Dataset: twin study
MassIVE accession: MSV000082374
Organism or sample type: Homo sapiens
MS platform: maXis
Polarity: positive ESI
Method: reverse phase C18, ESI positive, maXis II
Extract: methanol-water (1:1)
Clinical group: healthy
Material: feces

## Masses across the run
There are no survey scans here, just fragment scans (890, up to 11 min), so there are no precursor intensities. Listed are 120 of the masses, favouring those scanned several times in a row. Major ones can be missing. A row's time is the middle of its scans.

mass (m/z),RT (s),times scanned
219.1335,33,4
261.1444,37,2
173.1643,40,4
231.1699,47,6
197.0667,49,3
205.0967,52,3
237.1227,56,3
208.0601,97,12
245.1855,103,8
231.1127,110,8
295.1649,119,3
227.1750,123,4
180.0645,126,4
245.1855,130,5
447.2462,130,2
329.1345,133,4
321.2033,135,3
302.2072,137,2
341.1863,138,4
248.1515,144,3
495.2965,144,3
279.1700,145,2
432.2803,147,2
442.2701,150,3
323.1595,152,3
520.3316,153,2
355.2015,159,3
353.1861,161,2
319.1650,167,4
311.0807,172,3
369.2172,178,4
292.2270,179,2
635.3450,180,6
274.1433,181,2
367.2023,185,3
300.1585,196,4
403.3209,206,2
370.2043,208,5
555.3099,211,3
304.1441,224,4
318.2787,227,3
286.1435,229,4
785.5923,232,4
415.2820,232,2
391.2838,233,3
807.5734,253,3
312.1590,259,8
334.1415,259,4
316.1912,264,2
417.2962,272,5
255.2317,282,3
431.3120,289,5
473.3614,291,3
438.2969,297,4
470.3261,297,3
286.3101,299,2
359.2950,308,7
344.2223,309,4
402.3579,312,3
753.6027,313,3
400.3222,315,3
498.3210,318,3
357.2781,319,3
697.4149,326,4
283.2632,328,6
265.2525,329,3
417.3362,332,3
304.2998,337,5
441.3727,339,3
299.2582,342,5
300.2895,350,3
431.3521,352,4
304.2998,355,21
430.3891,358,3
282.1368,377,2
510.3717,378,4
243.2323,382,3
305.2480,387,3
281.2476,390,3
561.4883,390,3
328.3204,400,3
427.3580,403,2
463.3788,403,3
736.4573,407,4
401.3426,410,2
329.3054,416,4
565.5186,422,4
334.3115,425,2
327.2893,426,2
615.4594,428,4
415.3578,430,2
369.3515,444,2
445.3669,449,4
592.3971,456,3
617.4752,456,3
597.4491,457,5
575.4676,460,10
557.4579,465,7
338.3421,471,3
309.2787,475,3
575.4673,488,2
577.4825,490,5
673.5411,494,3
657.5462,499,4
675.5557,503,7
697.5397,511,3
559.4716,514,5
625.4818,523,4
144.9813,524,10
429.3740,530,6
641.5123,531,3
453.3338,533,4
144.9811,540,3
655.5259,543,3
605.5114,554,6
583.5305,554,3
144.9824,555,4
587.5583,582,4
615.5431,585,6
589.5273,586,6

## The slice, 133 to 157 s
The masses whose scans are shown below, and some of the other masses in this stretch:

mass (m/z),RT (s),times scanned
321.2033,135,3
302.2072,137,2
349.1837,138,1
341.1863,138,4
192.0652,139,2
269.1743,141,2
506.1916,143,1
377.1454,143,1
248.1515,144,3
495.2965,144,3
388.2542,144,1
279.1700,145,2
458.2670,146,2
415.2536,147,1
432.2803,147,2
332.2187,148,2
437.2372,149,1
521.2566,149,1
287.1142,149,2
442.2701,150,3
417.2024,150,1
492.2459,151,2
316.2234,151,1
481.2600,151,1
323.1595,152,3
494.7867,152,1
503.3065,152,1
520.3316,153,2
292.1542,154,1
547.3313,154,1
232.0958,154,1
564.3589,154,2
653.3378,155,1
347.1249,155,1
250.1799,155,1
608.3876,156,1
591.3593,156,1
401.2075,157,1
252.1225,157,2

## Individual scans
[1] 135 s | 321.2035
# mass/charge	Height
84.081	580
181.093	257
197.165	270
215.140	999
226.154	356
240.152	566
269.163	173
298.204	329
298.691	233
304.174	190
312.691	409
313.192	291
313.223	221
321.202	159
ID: Low-mass fragments fit 84.081 C5H10N+. Possible markers: 84.081 (lysine or pipecolate immonium). No confident formula. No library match.

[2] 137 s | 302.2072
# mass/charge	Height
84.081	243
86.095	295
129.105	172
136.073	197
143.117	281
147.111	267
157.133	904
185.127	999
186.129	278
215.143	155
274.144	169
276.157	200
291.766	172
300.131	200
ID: Ion C14H28N3O4+, likely [M+H]+ of C14H27N3O4; structure open. A better scan would help confirm this. (p = 0.93).
Fragment ions: 84.081 C5H10N+ | 86.095 C5H12N+ | 143.117 C7H15N2O+ (C7H13NO3 lost) | 147.111 C6H15N2O2+ (C8H13NO2 lost) | 157.133 C8H17N2O+ (C6H11NO3 lost) | 185.127 C9H17N2O2+ (C5H11NO2 lost)
Ranked candidates for C14H27N3O4 [M+H]+: Ala-Leu-Val, CC(C)CC(NC(=O)C(C)N)C(=O)NC(C(=O)O)C(C)C, p=16% | Ala-Ile-Val, CCC(C)C(NC(=O)C(C)N)C(=O)NC(C(=O)O)C(C)C, p=8% | Ala-Val-Leu, CC(C)CC(NC(=O)C(NC(=O)C(C)N)C(C)C)C(=O)O, p=3% | not listed, p=73%

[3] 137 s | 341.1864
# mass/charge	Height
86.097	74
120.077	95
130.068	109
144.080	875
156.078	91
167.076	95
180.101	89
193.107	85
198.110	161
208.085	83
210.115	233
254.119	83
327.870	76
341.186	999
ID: [M+H]+ of C20H24N2O3; best candidate, uncertain: Yohimbic Acid, O=C(O)C1C(O)CCC2CN3CCc4c([nH]c5ccccc45)C3CC21. (p = 0.56).
Fragment ions: 86.097 C5H12N+ | 144.080 C10H10N+ (C10H15NO3 lost) | 180.101 C10H14NO2+ (C10H11NO lost) | 210.115 C14H14N2+• | 341.186 C20H25N2O3+ precursor
Ranked candidates for C20H24N2O3 [M+H]+: Yohimbic Acid, O=C(O)C1C(O)CCC2CN3CCc4c([nH]c5ccccc45)C3CC21, p=56% | O=C(O)C1CCCC2CN3CCc4c([nH]c5ccccc45)C3C(O)C21, p=4% | not listed, p=40%

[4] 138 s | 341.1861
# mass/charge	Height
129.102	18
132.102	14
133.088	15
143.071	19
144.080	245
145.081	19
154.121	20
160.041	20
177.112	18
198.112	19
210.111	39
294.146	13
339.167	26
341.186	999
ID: [M+H]+ of C20H24N2O3; best candidate, uncertain: Yohimbic Acid, O=C(O)C1C(O)CCC2CN3CCc4c([nH]c5ccccc45)C3CC21. (p = 0.56). Class: Indoles and derivatives.
Fragment ions: 129.102 C6H13N2O+ | 132.102 C6H14NO2+ | 144.080 C10H10N+ (C10H15NO3 lost) | 154.121 C9H16NO+ (C11H9NO2 lost) | 198.112 C10H16NO3+ (C10H9N lost) | 210.111 C11H16NO3+ (C9H9N lost) | 294.146 C19H20NO2+ (CH5NO lost) | 341.186 C20H25N2O3+ precursor
Ranked candidates for C20H24N2O3 [M+H]+: Yohimbic Acid, O=C(O)C1C(O)CCC2CN3CCc4c([nH]c5ccccc45)C3CC21, p=56% | not listed, p=44%

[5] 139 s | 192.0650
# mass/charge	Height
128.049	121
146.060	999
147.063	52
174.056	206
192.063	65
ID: [M+H]+ of C10H9NO3; best candidate, uncertain: (2-oxo-2,3-dihydro-1H-indol-3-yl)acetic acid, O=C(O)CC1C(O)=Nc2ccccc21. A better scan would help confirm this. (p = 0.57).
Fragment ions: 128.049 C9H6N+ (CH2O2 + H2O lost) | 146.060 C9H8NO+ (CH2O2 lost) | 192.063 C10H10NO3+ precursor
Ranked candidates for C10H9NO3 [M+H]+: (2-oxo-2,3-dihydro-1H-indol-3-yl)acetic acid, O=C(O)CC1C(O)=Nc2ccccc21, p=57% | 5-hydroxyindole-3-acetic acid, O=C(O)Cc1c[nH]c2ccc(O)cc12, p=4% | not listed, p=39%

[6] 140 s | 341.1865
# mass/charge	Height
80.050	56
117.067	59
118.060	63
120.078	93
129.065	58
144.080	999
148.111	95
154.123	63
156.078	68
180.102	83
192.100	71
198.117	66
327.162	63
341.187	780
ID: Low-mass fragments fit 148.111 C10H14N+, 144.080 C10H10N+, 129.065 C5H9N2O2+. No confident formula. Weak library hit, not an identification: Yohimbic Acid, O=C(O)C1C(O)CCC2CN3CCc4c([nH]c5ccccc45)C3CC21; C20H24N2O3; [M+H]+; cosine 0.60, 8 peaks.

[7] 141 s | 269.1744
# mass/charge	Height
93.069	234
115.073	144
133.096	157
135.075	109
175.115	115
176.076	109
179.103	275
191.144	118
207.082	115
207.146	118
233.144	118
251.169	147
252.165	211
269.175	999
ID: Tentative composition C15H25O4+. Much of the strong signal is not assigned to this ion.

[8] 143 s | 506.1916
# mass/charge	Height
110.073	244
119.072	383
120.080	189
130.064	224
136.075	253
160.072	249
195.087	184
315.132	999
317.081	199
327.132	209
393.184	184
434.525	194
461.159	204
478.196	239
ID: Tentative composition C27H28N3O7+. A better scan would help confirm this. (p = 0.75).
Fragment ions: 119.072 C8H9N+• | 120.080 C8H10N+ | 130.064 C9H8N+ | 136.075 C8H10NO+ | 315.132 C17H19N2O4+ (C10H9NO3 lost) | 327.132 C18H19N2O4+ (C9H9NO3 lost) | 478.196 C26H28N3O6+ (CO lost)

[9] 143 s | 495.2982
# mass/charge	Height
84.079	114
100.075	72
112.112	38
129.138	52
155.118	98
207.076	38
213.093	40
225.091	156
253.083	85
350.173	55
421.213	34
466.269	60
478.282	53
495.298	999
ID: Low-mass fragments fit 155.118 C8H15N2O+, 129.138 C7H17N2+, 112.112 C7H14N+. No confident formula. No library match.

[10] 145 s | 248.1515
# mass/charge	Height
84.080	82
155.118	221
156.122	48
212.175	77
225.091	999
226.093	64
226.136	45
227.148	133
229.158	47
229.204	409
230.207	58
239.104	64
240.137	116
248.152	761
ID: Low-mass fragments fit 155.118 C8H15N2O+, 84.080 C5H10N+. No confident formula. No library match.

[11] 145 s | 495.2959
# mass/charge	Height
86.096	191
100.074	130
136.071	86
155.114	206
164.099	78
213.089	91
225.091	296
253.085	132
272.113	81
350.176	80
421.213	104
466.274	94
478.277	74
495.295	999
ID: The ion is C28H39N4O4+. A better scan would help confirm this.

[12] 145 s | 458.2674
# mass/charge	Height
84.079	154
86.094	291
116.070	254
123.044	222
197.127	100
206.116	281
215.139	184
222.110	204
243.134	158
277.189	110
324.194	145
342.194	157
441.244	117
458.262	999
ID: Low-mass fragments fit 123.044 C7H7O2+, 116.070 C5H10NO2+. No confident formula. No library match.

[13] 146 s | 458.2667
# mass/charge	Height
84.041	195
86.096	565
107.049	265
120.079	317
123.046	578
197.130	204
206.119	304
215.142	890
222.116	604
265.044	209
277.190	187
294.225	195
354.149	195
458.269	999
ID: Low-mass fragments fit 107.049 C7H7O+, 86.096 C5H12N+. Possible markers: 86.096 (leucine or isoleucine immonium). No confident formula. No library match.

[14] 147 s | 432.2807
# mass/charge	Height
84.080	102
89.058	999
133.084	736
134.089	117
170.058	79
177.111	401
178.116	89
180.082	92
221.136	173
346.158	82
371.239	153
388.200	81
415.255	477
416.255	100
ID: The ion is C18H42NO10+. This ion alone may not settle the call. Much of the strong signal is not assigned to this ion.

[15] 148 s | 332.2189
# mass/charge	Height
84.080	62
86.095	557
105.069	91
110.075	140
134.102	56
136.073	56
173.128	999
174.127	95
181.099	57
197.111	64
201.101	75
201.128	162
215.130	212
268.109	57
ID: Tentative composition C15H30N3O5+. A better scan would help confirm this. (p = 0.89).
Fragment ions: 84.080 C5H10N+ | 86.095 C5H12N+ | 105.069 C8H9+ | 173.128 C8H17N2O2+ (C7H13NO3 lost) | 174.127 C12H16N+ | 201.101 C12H13N2O+ | 215.130 C14H17NO+•
Ranked candidates for C15H29N3O5 [M+H]+: Thr-Val-Leu, CC(C)CC(NC(=O)C(NC(=O)C(N)C(C)O)C(C)C)C(=O)O, p=8% | Ser-Ile-Ile, CCC(C)C(NC(=O)C(NC(=O)C(N)CO)C(C)CC)C(=O)O, p=4% | not listed, p=88%

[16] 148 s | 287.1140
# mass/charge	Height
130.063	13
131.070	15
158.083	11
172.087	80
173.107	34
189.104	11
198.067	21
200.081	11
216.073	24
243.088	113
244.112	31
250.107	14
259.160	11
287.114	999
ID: Tentative composition C14H15N4O3+. A better scan would help confirm this.

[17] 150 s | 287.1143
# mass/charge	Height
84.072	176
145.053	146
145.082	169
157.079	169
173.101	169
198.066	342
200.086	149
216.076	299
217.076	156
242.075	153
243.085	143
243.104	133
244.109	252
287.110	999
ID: Mass differences fit HNCO to 244.109. No confident formula. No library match.

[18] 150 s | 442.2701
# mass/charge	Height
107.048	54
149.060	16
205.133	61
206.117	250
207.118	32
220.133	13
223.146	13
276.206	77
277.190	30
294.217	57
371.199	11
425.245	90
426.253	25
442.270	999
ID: Ion C25H36N3O4+, likely [M+H]+ of C25H35N3O4; structure open. (p = 0.87). Class: Phenols.
Fragment ions: 107.048 C7H7O+ | 205.133 C12H17N2O+ | 206.117 C12H16NO2+ | 220.133 C13H18NO2+ | 223.146 C17H19+ | 276.206 C16H26N3O+ (C9H10O3 lost) | 277.190 C16H25N2O2+ (C9H11NO2 lost) | 294.217 C16H28N3O2+ (C9H8O2 lost) | 442.270 C25H36N3O4+ precursor
Ranked candidates for C25H35N3O4 [M+H]+: NCCCCN(CCCNC(=O)CCc1ccc(O)cc1)C(=O)CCc1ccc(O)cc1 (in silico), p=11% | O=C(CCc1ccc(O)cc1)NCCCCNCCCNC(=O)CCc1ccc(O)cc1 (in silico), p=5% | not listed, p=84%

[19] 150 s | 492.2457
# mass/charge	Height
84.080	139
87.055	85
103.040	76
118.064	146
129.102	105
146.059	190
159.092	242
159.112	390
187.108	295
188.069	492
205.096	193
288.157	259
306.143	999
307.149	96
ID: Ion C23H34N5O7+, likely [M+H]+ of C23H33N5O7; structure open. (p = 0.94).
Fragment ions: 84.080 C5H10N+ | 87.055 C3H7N2O+ | 118.064 C8H8N+ | 129.102 C6H13N2O+ | 146.059 C9H8NO+ | 159.112 C7H15N2O2+ | 188.069 C11H10NO2+ | 205.096 C11H13N2O2+ | 288.157 C17H22NO3+ | 306.143 C15H20N3O4+ (C8H14N2O3 lost)
Ranked candidates for C23H33N5O7 [M+H]+: CC(C)C(NC(=O)C(N)CO)C(=O)NC(C(=O)NC(Cc1c[nH]c2ccccc12)C(=O)O)C(C)O (in silico), p=18% | not listed, p=82%

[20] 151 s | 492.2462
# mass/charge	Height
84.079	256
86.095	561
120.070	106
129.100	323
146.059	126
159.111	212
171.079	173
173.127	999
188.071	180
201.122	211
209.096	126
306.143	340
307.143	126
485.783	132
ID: Ion C23H34N5O7+, likely [M+H]+ of C23H33N5O7; structure open. A better scan would help confirm this. (p = 0.93).
Fragment ions: 146.059 C9H8NO+ | 159.111 C7H15N2O2+ | 171.079 C12H11O+ | 201.122 C9H17N2O3+ | 209.096 C15H13O+ | 306.143 C15H20N3O4+ (C8H14N2O3 lost)
Ranked candidates for C23H33N5O7 [M+H]+: CC(C)C(NC(=O)C(N)CO)C(=O)NC(C(=O)NC(Cc1c[nH]c2ccccc12)C(=O)O)C(C)O (in silico), p=16% | not listed, p=84%

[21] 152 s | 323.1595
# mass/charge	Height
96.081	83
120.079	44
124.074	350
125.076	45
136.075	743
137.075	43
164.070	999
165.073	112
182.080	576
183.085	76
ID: Tentative composition C16H23N2O5+. (p = 0.51).
Fragment ions: 96.081 C6H10N+ | 136.075 C8H10NO+ (C8H13NO4 lost) | 164.070 C9H10NO2+ (C7H13NO3 lost) | 182.080 C9H12NO3+ (C7H11NO2 lost)

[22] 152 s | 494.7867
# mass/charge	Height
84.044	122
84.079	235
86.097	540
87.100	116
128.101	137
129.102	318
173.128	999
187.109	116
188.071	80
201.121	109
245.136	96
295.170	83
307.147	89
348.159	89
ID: Low-mass fragments fit 129.102 C6H13N2O+, 86.097 C5H12N+, 84.044 C4H6NO+. Possible markers: 86.097 (leucine or isoleucine immonium). No confident formula. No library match.

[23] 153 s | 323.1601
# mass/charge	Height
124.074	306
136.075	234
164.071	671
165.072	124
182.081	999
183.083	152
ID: Tentative composition C16H23N2O5+. (p = 0.51).
Fragment ions: 124.074 C7H10NO+ (C9H13NO4 lost) | 136.075 C8H10NO+ (C8H13NO4 lost) | 164.071 C9H10NO2+ (C7H13NO3 lost) | 182.081 C9H12NO3+ (C7H11NO2 lost)

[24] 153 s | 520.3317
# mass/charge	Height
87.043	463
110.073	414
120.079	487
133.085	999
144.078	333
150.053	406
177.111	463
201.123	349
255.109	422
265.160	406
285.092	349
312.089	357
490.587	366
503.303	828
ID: Tentative composition C22H50NO12+. A better scan would help confirm this.

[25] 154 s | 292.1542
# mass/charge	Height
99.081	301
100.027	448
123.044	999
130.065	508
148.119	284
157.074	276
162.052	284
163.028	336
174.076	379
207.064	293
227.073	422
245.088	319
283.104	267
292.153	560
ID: Ion C16H22NO4+, likely [M+H]+ of C16H21NO4; structure open. Much of the strong signal is not assigned to this ion.

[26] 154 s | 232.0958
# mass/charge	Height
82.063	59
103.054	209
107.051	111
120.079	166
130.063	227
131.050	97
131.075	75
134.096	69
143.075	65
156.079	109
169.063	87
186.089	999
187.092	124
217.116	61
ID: The ion is C13H14NO3+. A better scan would help confirm this.

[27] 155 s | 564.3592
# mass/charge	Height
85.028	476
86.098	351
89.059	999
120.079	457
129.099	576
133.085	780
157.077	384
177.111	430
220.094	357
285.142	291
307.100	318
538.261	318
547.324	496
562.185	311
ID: Tentative composition C24H54NO13+.

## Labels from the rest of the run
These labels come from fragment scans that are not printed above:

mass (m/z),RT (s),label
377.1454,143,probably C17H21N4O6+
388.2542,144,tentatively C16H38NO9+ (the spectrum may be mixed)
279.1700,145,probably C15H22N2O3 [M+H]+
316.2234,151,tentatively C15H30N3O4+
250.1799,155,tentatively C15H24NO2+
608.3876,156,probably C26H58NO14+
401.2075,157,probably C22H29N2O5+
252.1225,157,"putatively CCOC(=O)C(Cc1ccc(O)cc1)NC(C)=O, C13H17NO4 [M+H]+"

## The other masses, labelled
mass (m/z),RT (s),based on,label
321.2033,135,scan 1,no label
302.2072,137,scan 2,probably C14H27N3O4 [M+H]+
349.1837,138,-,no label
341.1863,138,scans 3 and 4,"tentatively Yohimbic Acid, C20H24N2O3 [M+H]+"
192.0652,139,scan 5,"tentatively (2-oxo-2,3-dihydro-1H-indol-3-yl)acetic acid, C10H9NO3 [M+H]+"
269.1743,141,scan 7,tentatively C15H25O4+ (the spectrum may be mixed)
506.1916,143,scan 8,tentatively C27H28N3O7+
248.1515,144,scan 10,no label
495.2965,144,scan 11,probably C28H39N4O4+
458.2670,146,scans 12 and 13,no label
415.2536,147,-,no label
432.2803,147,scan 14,probably C18H42NO10+ (the spectrum may be mixed)
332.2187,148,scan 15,tentatively C15H30N3O5+
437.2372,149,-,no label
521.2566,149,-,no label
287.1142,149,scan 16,tentatively C14H15N4O3+
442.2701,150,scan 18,probably C25H35N3O4 [M+H]+
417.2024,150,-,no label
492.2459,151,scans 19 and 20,probably C23H33N5O7 [M+H]+
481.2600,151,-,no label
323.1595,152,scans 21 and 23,tentatively C16H23N2O5+
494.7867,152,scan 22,no label
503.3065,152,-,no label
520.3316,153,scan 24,tentatively C22H50NO12+
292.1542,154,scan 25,probably C16H21NO4 [M+H]+ (the spectrum may be mixed)
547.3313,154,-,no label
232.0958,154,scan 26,probably C13H14NO3+
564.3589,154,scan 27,tentatively C24H54NO13+
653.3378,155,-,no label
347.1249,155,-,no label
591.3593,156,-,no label